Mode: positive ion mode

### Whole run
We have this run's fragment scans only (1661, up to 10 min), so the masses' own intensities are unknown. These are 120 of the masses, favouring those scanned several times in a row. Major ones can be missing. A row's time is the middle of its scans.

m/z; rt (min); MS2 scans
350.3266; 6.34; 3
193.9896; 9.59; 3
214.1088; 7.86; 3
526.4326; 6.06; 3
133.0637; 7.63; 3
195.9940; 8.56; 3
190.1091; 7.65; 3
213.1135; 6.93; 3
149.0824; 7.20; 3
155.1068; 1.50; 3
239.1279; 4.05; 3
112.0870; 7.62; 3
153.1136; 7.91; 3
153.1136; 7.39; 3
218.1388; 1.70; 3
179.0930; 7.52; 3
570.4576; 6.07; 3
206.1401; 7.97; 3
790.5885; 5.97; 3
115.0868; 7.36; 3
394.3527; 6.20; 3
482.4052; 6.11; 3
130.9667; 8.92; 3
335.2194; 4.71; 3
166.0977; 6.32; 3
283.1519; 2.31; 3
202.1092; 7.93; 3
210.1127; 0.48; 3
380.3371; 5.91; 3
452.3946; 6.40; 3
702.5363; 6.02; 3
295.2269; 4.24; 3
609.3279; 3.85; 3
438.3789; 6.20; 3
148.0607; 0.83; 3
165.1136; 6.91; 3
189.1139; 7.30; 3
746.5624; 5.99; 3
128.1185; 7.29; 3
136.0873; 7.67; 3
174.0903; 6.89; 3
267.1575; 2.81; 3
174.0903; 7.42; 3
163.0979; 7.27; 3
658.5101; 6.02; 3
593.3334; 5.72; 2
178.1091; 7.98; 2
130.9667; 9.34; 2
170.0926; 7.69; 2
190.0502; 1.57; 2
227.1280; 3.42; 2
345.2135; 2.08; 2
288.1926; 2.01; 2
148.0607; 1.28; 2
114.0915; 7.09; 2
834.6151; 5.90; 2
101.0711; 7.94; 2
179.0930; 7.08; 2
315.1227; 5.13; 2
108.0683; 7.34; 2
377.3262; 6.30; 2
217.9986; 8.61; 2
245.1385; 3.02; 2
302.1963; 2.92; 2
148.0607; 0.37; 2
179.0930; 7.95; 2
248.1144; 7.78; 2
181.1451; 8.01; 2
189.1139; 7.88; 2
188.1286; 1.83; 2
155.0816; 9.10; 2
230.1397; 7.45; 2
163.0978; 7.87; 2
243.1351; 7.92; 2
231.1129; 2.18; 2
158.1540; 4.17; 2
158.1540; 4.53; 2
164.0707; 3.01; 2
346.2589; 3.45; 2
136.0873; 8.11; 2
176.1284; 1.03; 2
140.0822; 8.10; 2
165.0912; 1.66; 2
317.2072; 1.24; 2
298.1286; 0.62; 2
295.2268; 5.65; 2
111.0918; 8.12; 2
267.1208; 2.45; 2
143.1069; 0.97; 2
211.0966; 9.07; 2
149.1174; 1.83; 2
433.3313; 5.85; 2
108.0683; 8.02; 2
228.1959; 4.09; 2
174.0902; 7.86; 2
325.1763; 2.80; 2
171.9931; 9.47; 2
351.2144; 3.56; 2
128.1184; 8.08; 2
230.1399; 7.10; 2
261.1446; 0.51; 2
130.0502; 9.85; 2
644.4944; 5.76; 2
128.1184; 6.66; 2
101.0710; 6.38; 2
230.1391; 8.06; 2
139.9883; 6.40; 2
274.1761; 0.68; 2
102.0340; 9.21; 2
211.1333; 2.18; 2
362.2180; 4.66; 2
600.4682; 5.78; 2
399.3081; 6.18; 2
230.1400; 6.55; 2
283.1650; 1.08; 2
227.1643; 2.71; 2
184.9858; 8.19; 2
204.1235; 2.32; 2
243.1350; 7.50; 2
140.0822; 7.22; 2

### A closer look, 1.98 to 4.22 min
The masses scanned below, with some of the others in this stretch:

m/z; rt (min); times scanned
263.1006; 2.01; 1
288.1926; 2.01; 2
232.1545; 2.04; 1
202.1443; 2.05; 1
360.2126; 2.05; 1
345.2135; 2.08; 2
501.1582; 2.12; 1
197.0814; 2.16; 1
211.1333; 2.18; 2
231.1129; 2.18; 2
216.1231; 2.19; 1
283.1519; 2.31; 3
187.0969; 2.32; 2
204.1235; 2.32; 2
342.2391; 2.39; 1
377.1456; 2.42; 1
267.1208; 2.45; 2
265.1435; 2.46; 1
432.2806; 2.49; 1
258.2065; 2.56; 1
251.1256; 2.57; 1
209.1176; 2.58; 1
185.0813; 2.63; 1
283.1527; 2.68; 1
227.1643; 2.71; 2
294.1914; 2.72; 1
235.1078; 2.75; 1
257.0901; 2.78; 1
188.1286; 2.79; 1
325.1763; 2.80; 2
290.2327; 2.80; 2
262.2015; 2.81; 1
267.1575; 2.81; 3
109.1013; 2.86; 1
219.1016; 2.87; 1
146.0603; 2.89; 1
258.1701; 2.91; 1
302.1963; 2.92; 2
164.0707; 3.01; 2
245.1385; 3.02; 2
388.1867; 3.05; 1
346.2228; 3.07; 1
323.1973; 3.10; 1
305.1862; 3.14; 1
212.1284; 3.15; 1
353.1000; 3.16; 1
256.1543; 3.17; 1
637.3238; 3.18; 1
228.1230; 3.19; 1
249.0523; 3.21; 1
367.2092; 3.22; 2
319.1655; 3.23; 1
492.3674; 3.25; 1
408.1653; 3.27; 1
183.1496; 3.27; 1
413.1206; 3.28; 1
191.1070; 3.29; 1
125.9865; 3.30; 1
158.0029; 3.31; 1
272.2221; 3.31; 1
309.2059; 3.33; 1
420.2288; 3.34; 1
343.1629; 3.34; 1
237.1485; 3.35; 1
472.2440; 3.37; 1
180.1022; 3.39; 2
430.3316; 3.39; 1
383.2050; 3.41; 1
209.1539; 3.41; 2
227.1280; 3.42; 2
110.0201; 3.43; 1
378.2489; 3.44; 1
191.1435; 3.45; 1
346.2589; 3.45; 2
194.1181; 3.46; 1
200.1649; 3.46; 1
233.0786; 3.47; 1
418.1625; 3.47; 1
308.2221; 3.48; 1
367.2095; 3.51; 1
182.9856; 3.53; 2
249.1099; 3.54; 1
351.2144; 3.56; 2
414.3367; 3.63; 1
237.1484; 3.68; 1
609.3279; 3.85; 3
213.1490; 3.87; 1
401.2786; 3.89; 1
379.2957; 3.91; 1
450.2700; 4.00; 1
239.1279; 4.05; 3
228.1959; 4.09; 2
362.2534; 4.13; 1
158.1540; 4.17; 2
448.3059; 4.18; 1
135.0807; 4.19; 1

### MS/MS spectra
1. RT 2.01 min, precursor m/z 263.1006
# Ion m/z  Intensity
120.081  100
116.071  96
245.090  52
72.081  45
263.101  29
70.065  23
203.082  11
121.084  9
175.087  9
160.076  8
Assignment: The ion is C11H16N2NaO4+. Another ion of the same compound would help confirm this. Estimated probability 0.93.
Annotated peaks: 70.065 = C4H8N+; 72.081 = C4H10N+; 116.071 = C5H10NO2+; 120.081 = C8H10N+; 160.076 = C10H10NO+; 175.087 = C10H11N2O+; 203.082 = C11H11N2O2+; 245.090 = C11H14N2NaO3+ (loss of H2O); 263.101 = precursor

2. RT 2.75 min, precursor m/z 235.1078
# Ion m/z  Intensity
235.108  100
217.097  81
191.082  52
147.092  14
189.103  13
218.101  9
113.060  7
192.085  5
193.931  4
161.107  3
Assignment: [M+H]+ of C12H14N2O3; best candidate, uncertain: 4-(2-hydroxyethyl)-6,7-dimethyl-1H-quinoxaline-2,3-dione, Cc1cc2[nH]c(=O)c(=O)n(CCO)c2cc1C. Estimated probability 0.55.
Annotated peaks: 113.060 = C6H9O2+; 147.092 = C9H11N2+ (loss of C3H4O3); 189.103 = C11H13N2O+ (loss of CH2O2); 191.082 = C10H11N2O2+ (loss of C2H4O); 217.097 = C12H13N2O2+ (loss of H2O); 235.108 = precursor
Ranked candidates for C12H14N2O3 [M+H]+: 4-(2-hydroxyethyl)-6,7-dimethyl-1H-quinoxaline-2,3-dione, Cc1cc2[nH]c(=O)c(=O)n(CCO)c2cc1C 55%; not listed 45%

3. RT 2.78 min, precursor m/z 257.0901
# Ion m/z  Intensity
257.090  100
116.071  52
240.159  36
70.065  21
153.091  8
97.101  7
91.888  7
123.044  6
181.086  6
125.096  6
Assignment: Elutes with scan 2, and together they fit one molecule, C12H14N2O3, as [M+H]+ there and [M+Na]+ here. So this ion is probably C12H14N2NaO3+.
Annotated peaks: 70.065 = C4H8N+; 116.071 = C5H10NO2+; 123.044 = C7H7O2+; 125.096 = C8H13O+; 153.091 = C9H13O2+; 181.086 = C10H13O3+ (loss of C2HN2Na); 257.090 = precursor

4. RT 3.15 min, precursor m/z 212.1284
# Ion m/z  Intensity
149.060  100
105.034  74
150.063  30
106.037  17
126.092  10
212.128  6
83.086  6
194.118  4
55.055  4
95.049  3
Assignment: Likely 2-ethoxyethyl benzoate, CCOCCOC(=O)c1ccccc1 (C11H14O3, [M+NH4]+). Estimated probability 0.74.
Annotated peaks: 83.086 = C6H11+; 105.034 = C7H5O+ benzoyl; 149.060 = C9H9O2+ (piece *CCOC(=O)c1ccccc1); 212.128 = precursor
Ranked candidates for C11H14O3 [M+NH4]+: 2-ethoxyethyl benzoate, CCOCCOC(=O)c1ccccc1 74%; 2-ethoxy-2-phenyl-1,3-dioxolane, CCOC1(c2ccccc2)OCCO1 6%; not listed 20%

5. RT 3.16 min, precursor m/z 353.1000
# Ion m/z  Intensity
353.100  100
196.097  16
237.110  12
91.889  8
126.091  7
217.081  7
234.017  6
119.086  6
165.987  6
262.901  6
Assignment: Tentative composition C18H18NaO6+. This scan alone may not settle the call.

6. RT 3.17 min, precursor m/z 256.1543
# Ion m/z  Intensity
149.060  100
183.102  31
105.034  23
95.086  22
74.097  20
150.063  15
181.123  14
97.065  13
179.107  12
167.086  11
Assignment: The ion is C13H22NO4+. Estimated probability 0.99. Class: Benzene and substituted derivatives.
Annotated peaks: 95.086 = C7H11+; 97.065 = C6H9O+; 105.034 = C7H5O+; 167.086 = C13H11+; 179.107 = C11H15O2+ (loss of C2H7NO2); 181.123 = C11H17O2+ (loss of C2H5NO2); 183.102 = C10H15O3+ (loss of C3H7NO)

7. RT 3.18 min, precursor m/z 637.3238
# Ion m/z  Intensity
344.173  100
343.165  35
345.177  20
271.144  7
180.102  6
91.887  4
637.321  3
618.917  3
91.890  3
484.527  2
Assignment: Ion C34H45N4O8+, likely [2M+H]+ of C17H22N2O4; structure open. Another ion of the same compound would help confirm this. Estimated probability 0.76.
Annotated peaks: 180.102 = C10H14NO2+; 271.144 = C16H19N2O2+; 343.165 = C19H23N2O4+; 344.173 = C19H24N2O4+•; 637.321 = precursor

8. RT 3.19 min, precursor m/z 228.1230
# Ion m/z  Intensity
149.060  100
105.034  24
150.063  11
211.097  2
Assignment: Likely 2-(2-Hydroxyethoxy)ethyl benzoate, O=C(OCCOCCO)c1ccccc1 (C11H14O4, [M+NH4]+). Estimated probability 0.82. Class: Benzene and substituted derivatives.
Annotated peaks: 105.034 = C7H5O+ benzoyl; 149.060 = C9H9O2+ (piece *CCOC(=O)c1ccccc1)
Ranked candidates for C11H14O4 [M+NH4]+: 2-(2-Hydroxyethoxy)ethyl benzoate, O=C(OCCOCCO)c1ccccc1 82%; not listed 18%

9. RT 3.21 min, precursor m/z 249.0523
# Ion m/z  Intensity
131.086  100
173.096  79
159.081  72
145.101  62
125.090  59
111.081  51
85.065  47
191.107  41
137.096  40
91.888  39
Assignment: Comes out with scan 8, and the two masses fit one molecule, C11H14O4, as [M+NH4]+ there and [M+K]+ here. So this ion is probably C11H14KO4+.
Annotated peaks: 85.065 = C5H9O+; 111.081 = C7H11O+; 131.086 = C10H11+; 137.096 = C9H13O+; 159.081 = C11H11O+

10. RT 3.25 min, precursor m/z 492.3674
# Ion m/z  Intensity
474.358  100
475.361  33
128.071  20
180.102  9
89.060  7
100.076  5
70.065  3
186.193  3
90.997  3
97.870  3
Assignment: Ion C29H50NO5+, likely [M+H]+ of C29H49NO5; structure open. Estimated probability 0.88. Class: Steroids and steroid derivatives.
Annotated peaks: 100.076 = C5H10NO+; 128.071 = C6H10NO2+; 180.102 = C10H14NO2+; 474.358 = C29H48NO4+ (loss of H2O)

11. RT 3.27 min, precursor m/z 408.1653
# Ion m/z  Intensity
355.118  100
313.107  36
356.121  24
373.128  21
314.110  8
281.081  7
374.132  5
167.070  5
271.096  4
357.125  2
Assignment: [M+NH4]+ of C20H22O8; best candidate, uncertain: COc1cc(CCC(=O)O)cc(-c2cc(CCC(=O)O)cc(OC)c2O)c1O. Estimated probability 0.64. Class: Phenylpropanoic acids.
Annotated peaks: 167.070 = C9H11O3+; 271.096 = C16H15O4+; 281.081 = C17H13O4+; 313.107 = C18H17O5+; 355.118 = C20H19O6+ (loss of 2 H2O + NH3); 373.128 = C20H21O7+ (loss of H2O + NH3)
Ranked candidates for C20H22O8 [M+NH4]+: COc1cc(CCC(=O)O)cc(-c2cc(CCC(=O)O)cc(OC)c2O)c1O 64%; not listed 36%

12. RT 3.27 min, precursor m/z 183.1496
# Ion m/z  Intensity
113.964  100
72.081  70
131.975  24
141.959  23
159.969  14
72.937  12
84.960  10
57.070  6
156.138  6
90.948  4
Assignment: Ion C10H19N2O+, likely [M+H]+ of C10H18N2O; structure open. Much of the strong signal is not assigned to this ion.

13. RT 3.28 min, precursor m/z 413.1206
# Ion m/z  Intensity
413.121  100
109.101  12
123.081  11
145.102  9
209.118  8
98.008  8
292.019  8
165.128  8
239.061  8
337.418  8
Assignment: Elutes with scan 11, and the two masses fit one molecule, C20H22O8, as [M+NH4]+ there and [M+Na]+ here. That would make the ion C20H22NaO8+.

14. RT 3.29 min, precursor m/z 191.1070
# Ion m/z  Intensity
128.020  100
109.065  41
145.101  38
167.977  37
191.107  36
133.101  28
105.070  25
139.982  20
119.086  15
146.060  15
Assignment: The ion is C12H15O2+.

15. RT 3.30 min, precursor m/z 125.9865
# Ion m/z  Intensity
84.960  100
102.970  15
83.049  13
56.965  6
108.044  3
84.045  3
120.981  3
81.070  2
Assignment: Probably not a sample metabolite as such: calcium adduct ion, CaC3H4NO2+. Estimated probability 0.65.

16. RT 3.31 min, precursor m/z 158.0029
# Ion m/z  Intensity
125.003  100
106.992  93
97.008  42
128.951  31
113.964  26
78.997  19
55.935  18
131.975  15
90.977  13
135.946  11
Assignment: Unassigned.

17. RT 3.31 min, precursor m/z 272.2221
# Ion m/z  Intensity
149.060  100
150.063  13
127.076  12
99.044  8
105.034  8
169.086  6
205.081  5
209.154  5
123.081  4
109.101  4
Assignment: Tentative composition C15H30NO3+.

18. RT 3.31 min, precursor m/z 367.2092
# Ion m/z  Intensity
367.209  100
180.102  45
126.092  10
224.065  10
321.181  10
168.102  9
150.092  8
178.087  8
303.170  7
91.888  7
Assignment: Tentative composition C18H32NaO6+. This scan alone may not settle the call.

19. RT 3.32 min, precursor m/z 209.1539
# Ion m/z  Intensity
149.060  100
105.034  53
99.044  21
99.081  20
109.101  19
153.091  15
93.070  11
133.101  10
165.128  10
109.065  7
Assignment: Ion C13H21O2+, likely [M+H]+ of C13H20O2; structure open. Estimated probability 0.89.
Annotated peaks: 93.070 = C7H9+; 99.044 = C5H7O2+; 99.081 = C6H11O+; 105.034 = C7H5O+; 109.065 = C7H9O+; 109.101 = C8H13+; 133.101 = C10H13+ (loss of C3H8O2); 153.091 = C9H13O2+ (loss of C4H8); 165.128 = C11H17O+ (loss of C2H4O)

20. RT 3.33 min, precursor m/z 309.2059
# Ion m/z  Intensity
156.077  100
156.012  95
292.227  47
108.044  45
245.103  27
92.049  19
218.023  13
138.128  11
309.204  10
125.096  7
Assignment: The ion is C18H29O4+. This scan alone may not settle the call. Much of the strong signal is not assigned to this ion.

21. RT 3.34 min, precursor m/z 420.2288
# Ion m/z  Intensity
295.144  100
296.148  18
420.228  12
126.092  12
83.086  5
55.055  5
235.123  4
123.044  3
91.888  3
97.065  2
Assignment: Tentative composition C25H30N3O3+. Estimated probability 0.71.
Annotated peaks: 55.055 = C4H7+; 83.086 = C6H11+; 126.092 = C7H12NO+; 295.144 = C18H19N2O2+; 420.228 = precursor

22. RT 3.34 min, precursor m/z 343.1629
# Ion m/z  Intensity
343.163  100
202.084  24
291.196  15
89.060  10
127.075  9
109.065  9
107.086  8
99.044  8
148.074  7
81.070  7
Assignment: Ion C17H24N2NaO4+, likely [M+Na]+ of C17H24N2O4; structure open. This scan alone may not settle the call. Estimated probability 0.82.
Annotated peaks: 81.070 = C6H9+; 99.044 = C5H7O2+; 107.086 = C8H11+; 109.065 = C7H9O+; 127.075 = C7H11O2+; 148.074 = C7H11NNaO+; 202.084 = C10H13NNaO2+; 343.163 = precursor
Ranked candidates for C17H24N2O4 [M+Na]+: COC(=O)C(Cc1ccccc1)NC(=O)C(CC(C)C)NC=O 22%; 5-formamido-6-oxo-6-(4-phenylbutylamino)hexanoic acid, O=CNC(CCCC(=O)O)C(=O)NCCCCc1ccccc1 3%; not listed 75%

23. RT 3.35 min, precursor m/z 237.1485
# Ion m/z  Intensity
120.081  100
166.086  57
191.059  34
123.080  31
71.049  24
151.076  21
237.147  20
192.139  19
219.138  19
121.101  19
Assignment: Losses from the precursor: H2O to 219.138. Fragments with one fitting formula: 151.076 C9H11O2+, 123.080 C8H11O+, 121.101 C9H13+, 71.049 C4H7O+.

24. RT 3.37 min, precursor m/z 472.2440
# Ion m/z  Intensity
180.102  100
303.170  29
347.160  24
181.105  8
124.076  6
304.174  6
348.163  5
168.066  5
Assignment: Tentative composition C25H34N3O6+. This scan alone may not settle the call. Estimated probability 0.86.
Annotated peaks: 124.076 = C7H10NO+; 168.066 = C8H10NO3+; 180.102 = C10H14NO2+; 303.170 = C17H23N2O3+; 347.160 = C18H23N2O5+

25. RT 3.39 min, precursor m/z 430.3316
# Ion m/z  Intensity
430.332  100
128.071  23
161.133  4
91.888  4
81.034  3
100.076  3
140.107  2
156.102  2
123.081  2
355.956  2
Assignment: Ion C27H44NO3+, likely [M+H]+ of C27H43NO3; structure open. Estimated probability 0.77.
Annotated peaks: 81.034 = C5H5O+; 100.076 = C5H10NO+; 123.081 = C8H11O+; 128.071 = C6H10NO2+; 140.107 = C8H14NO+; 156.102 = C8H14NO2+; 161.133 = C12H17+; 430.332 = precursor
Ranked candidates for C27H43NO3 [M+H]+: CC(C1=NCC(CO)C(=O)C1)C1CCC2C3CCC4CC(O)CCC4(C)C3CCC12C (in silico) 4%; CC(C1=NCC(C)(O)CC1=O)C1CCC2C3CCC4CC(O)CCC4(C)C3CCC12C (in silico) 4%; CC(C1=NCC(CO)CC1=O)C1CCC2C3CCC4CC(O)CCC4(C)C3CCC12C (in silico) 3%; CC1C2NCC(CO)C=C2OC2CC3C4CCC5CC(O)CCC5(C)C4CCC3(C)C21 (in silico) 3%; not listed 86%

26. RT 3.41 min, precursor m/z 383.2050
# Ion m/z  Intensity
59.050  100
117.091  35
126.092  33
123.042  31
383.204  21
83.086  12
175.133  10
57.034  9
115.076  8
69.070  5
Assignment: Tentative composition C18H32NaO7+. Another ion of the same compound would help confirm this. Estimated probability 0.69.
Annotated peaks: 57.034 = C3H5O+; 59.050 = C3H7O+; 69.070 = C5H9+; 83.086 = C6H11+; 115.076 = C6H11O2+; 117.091 = C6H13O2+; 123.042 = C5H8NaO2+; 175.133 = C9H19O3+; 383.204 = precursor

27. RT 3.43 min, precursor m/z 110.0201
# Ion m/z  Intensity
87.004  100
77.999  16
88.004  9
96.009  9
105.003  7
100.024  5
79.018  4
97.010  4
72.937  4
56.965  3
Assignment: Likely inorganic or metal-containing ion. This scan alone may not settle the call. Estimated probability 0.89.

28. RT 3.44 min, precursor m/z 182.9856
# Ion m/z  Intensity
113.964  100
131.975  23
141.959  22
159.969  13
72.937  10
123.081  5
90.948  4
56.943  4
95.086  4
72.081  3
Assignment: Likely inorganic or metal-containing ion. Estimated probability 0.80.

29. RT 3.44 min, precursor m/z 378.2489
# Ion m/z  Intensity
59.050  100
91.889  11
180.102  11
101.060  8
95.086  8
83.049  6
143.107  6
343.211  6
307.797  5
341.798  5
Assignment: Ion C18H36NO7+, likely [M+NH4]+ of C18H32O7; structure open. Estimated probability 0.78.
Annotated peaks: 59.050 = C3H7O+; 83.049 = C5H7O+; 95.086 = C7H11+; 101.060 = C5H9O2+; 143.107 = C8H15O2+; 180.102 = C10H14NO2+

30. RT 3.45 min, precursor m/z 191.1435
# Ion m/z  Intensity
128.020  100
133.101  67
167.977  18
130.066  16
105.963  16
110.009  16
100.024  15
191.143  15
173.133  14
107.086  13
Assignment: The ion is C13H19O+. Much of the strong signal is not assigned to this ion.

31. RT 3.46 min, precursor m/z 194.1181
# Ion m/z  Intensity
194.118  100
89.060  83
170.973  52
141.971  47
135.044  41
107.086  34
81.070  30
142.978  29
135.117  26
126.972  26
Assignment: Tentative composition C11H16NO2+. This scan alone may not settle the call. Estimated probability 0.88.
Annotated peaks: 81.070 = C6H9+; 107.086 = C8H11+ (loss of C3H5NO2); 135.044 = C8H7O2+ (loss of C3H9N); 135.117 = C10H15+ (loss of CHNO2); 194.118 = precursor

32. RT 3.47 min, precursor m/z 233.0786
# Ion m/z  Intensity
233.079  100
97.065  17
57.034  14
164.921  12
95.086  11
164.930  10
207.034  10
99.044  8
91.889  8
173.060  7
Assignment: Ion C11H14NaO4+, likely [M+Na]+ of C11H14O4; structure open. This scan alone may not settle the call. Estimated probability 0.71.
Annotated peaks: 57.034 = C3H5O+; 95.086 = C7H11+; 97.065 = C6H9O+; 99.044 = C5H7O2+; 173.060 = C11H9O2+; 233.079 = precursor
Ranked candidates for C11H14O4 [M+Na]+: Dimethyl carbate, COC(=O)C1C2C=CC(C2)C1C(=O)OC 34%; not listed 66%

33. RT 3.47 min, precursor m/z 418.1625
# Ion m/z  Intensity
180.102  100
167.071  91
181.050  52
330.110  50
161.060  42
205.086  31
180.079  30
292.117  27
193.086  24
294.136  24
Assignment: Probably not a sample metabolite as such: calcium adduct ion, CaC16H30N2O8+. Estimated probability 0.55.

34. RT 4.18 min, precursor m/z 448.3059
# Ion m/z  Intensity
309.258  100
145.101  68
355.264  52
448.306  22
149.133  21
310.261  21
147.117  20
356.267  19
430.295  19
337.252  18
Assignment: The ion is C26H42NO5+. Estimated probability 1.00. Class: Steroids and steroid derivatives.
Annotated peaks: 145.101 = C11H13+; 147.117 = C11H15+; 149.133 = C11H17+; 309.258 = C23H33+; 337.252 = C24H33O+; 355.264 = C24H35O2+ (loss of C2H7NO3); 430.295 = C26H40NO4+ (loss of H2O); 448.306 = precursor

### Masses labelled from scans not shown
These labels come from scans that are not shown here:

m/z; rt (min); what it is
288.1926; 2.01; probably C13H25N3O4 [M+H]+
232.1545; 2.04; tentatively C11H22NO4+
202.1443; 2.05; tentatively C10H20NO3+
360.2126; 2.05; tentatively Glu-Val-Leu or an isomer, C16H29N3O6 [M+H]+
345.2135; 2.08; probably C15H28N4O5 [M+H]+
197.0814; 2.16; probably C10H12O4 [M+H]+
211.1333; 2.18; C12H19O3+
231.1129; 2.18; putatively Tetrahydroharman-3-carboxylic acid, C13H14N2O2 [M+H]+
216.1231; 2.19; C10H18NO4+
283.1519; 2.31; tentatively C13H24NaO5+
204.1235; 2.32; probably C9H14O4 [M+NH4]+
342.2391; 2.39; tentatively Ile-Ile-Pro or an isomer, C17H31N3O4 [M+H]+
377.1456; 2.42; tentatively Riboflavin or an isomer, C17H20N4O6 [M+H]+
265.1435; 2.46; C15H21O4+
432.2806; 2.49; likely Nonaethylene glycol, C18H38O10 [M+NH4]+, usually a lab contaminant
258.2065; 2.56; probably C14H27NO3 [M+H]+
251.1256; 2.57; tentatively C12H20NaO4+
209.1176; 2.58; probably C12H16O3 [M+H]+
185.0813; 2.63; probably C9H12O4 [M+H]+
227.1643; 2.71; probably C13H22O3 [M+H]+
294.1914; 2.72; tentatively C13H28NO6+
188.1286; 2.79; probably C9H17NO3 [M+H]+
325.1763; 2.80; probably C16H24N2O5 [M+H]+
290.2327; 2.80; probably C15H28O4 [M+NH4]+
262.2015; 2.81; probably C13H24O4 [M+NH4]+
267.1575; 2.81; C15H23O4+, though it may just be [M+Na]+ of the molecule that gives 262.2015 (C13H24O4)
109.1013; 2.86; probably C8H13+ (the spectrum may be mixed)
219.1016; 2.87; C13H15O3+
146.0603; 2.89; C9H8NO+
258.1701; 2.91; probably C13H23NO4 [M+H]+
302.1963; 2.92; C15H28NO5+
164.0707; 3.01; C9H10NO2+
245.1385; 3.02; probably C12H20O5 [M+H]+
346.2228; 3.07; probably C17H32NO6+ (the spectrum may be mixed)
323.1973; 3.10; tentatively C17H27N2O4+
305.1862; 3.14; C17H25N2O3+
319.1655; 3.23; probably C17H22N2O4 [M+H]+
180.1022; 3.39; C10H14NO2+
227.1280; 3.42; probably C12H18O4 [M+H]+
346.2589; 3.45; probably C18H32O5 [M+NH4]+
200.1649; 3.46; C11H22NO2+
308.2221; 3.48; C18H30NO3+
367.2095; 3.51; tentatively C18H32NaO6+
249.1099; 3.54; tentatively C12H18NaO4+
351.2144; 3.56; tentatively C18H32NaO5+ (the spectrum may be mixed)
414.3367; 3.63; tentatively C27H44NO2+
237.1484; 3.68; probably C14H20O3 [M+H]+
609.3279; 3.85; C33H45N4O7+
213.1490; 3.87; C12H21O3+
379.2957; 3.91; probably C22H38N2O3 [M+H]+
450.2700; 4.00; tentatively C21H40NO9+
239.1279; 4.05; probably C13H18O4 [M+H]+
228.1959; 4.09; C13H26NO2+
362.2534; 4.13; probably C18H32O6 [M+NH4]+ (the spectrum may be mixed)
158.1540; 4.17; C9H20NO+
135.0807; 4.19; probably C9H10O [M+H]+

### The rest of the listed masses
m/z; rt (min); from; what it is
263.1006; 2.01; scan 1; probably C11H16N2NaO4+
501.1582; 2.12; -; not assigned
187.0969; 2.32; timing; probably [M+H]+ of the molecule that gives 204.1235 (C9H14O4)
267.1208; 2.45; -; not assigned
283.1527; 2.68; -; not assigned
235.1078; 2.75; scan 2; tentatively 4-(2-hydroxyethyl)-6,7-dimethyl-1H-quinoxaline-2,3-dione, C12H14N2O3 [M+H]+
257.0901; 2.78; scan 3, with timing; probably [M+Na]+ of the molecule that gives 235.1078 (C12H14N2O3)
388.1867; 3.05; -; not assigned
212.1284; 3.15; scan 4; likely 2-ethoxyethyl benzoate, C11H14O3 [M+NH4]+, usually a lab contaminant
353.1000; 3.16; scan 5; tentatively C18H18NaO6+
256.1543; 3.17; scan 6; C13H22NO4+
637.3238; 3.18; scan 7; probably C17H22N2O4 [2M+H]+
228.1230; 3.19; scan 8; likely 2-(2-Hydroxyethoxy)ethyl benzoate, C11H14O4 [M+NH4]+, usually a lab contaminant
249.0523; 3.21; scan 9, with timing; probably [M+K]+ of the molecule that gives 228.1230 (likely 2-(2-Hydroxyethoxy)ethyl benzoate), usually a lab contaminant
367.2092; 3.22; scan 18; tentatively C18H32NaO6+
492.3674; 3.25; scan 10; probably C29H49NO5 [M+H]+
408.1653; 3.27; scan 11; tentatively COc1cc(CCC(=O)O)cc(-c2cc(CCC(=O)O)cc(OC)c2O)c1O, C20H22O8 [M+NH4]+
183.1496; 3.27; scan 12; probably C10H18N2O [M+H]+ (the spectrum may be mixed)
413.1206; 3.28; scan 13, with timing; probably [M+Na]+ of the molecule that gives 408.1653 (C20H22O8)
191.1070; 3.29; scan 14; probably C12H15O2+
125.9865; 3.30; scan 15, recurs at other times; probably a calcium adduct ion (perhaps background, or a peak's tail)
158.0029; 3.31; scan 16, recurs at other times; not assigned (perhaps background, or a peak's tail)
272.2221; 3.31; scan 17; tentatively C15H30NO3+
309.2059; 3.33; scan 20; probably C18H29O4+ (the spectrum may be mixed)
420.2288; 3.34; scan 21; tentatively C25H30N3O3+
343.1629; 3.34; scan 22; probably C17H24N2O4 [M+Na]+
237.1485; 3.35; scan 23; not assigned
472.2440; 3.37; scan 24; tentatively C25H34N3O6+
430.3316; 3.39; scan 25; probably C27H43NO3 [M+H]+
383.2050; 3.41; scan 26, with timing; probably [M+Na]+ of the molecule that gives 378.2489 (C18H32O7)
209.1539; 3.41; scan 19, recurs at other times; probably C13H20O2 [M+H]+ (perhaps background, or a peak's tail)
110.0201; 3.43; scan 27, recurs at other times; probably an inorganic or metal-containing ion (perhaps background, or a peak's tail)
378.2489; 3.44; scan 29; probably C18H32O7 [M+NH4]+
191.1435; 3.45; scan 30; probably C13H19O+ (the spectrum may be mixed)
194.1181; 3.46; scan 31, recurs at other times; tentatively C11H16NO2+ (perhaps background, or a peak's tail)
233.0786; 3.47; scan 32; probably C11H14O4 [M+Na]+
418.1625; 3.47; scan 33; probably a calcium adduct ion
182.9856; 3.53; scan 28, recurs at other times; probably an inorganic or metal-containing ion (perhaps background, or a peak's tail)
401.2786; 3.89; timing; probably [M+Na]+ of the molecule that gives 379.2957 (C22H38N2O3)
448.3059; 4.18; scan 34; C26H42NO5+

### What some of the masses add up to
- At 2.32 min, 2 masses probably come from one molecule, C9H14O4: 204.1235 [M+NH4]+ and 187.0969 [M+H]+.
- At 2.75 min, 2 masses probably come from one molecule, tentatively 4-(2-hydroxyethyl)-6,7-dimethyl-1H-quinoxaline-2,3-dione (C12H14N2O3): 235.1078 [M+H]+ and 257.0901 [M+Na]+.
- At 3.19 min, 2 masses probably come from one molecule, likely 2-(2-Hydroxyethoxy)ethyl benzoate (C11H14O4), usually a lab contaminant: 228.1230 [M+NH4]+ and 249.0523 [M+K]+.
- At 3.27 min, 2 masses probably come from one molecule, tentatively COc1cc(CCC(=O)O)cc(-c2cc(CCC(=O)O)cc(OC)c2O)c1O (C20H22O8): 408.1653 [M+NH4]+ and 413.1206 [M+Na]+.
- At 3.44 min, 2 masses probably come from one molecule, C18H32O7: 378.2489 [M+NH4]+ and 383.2050 [M+Na]+.
- At 3.91 min, 2 masses probably come from one molecule, C22H38N2O3: 379.2957 [M+H]+ and 401.2786 [M+Na]+.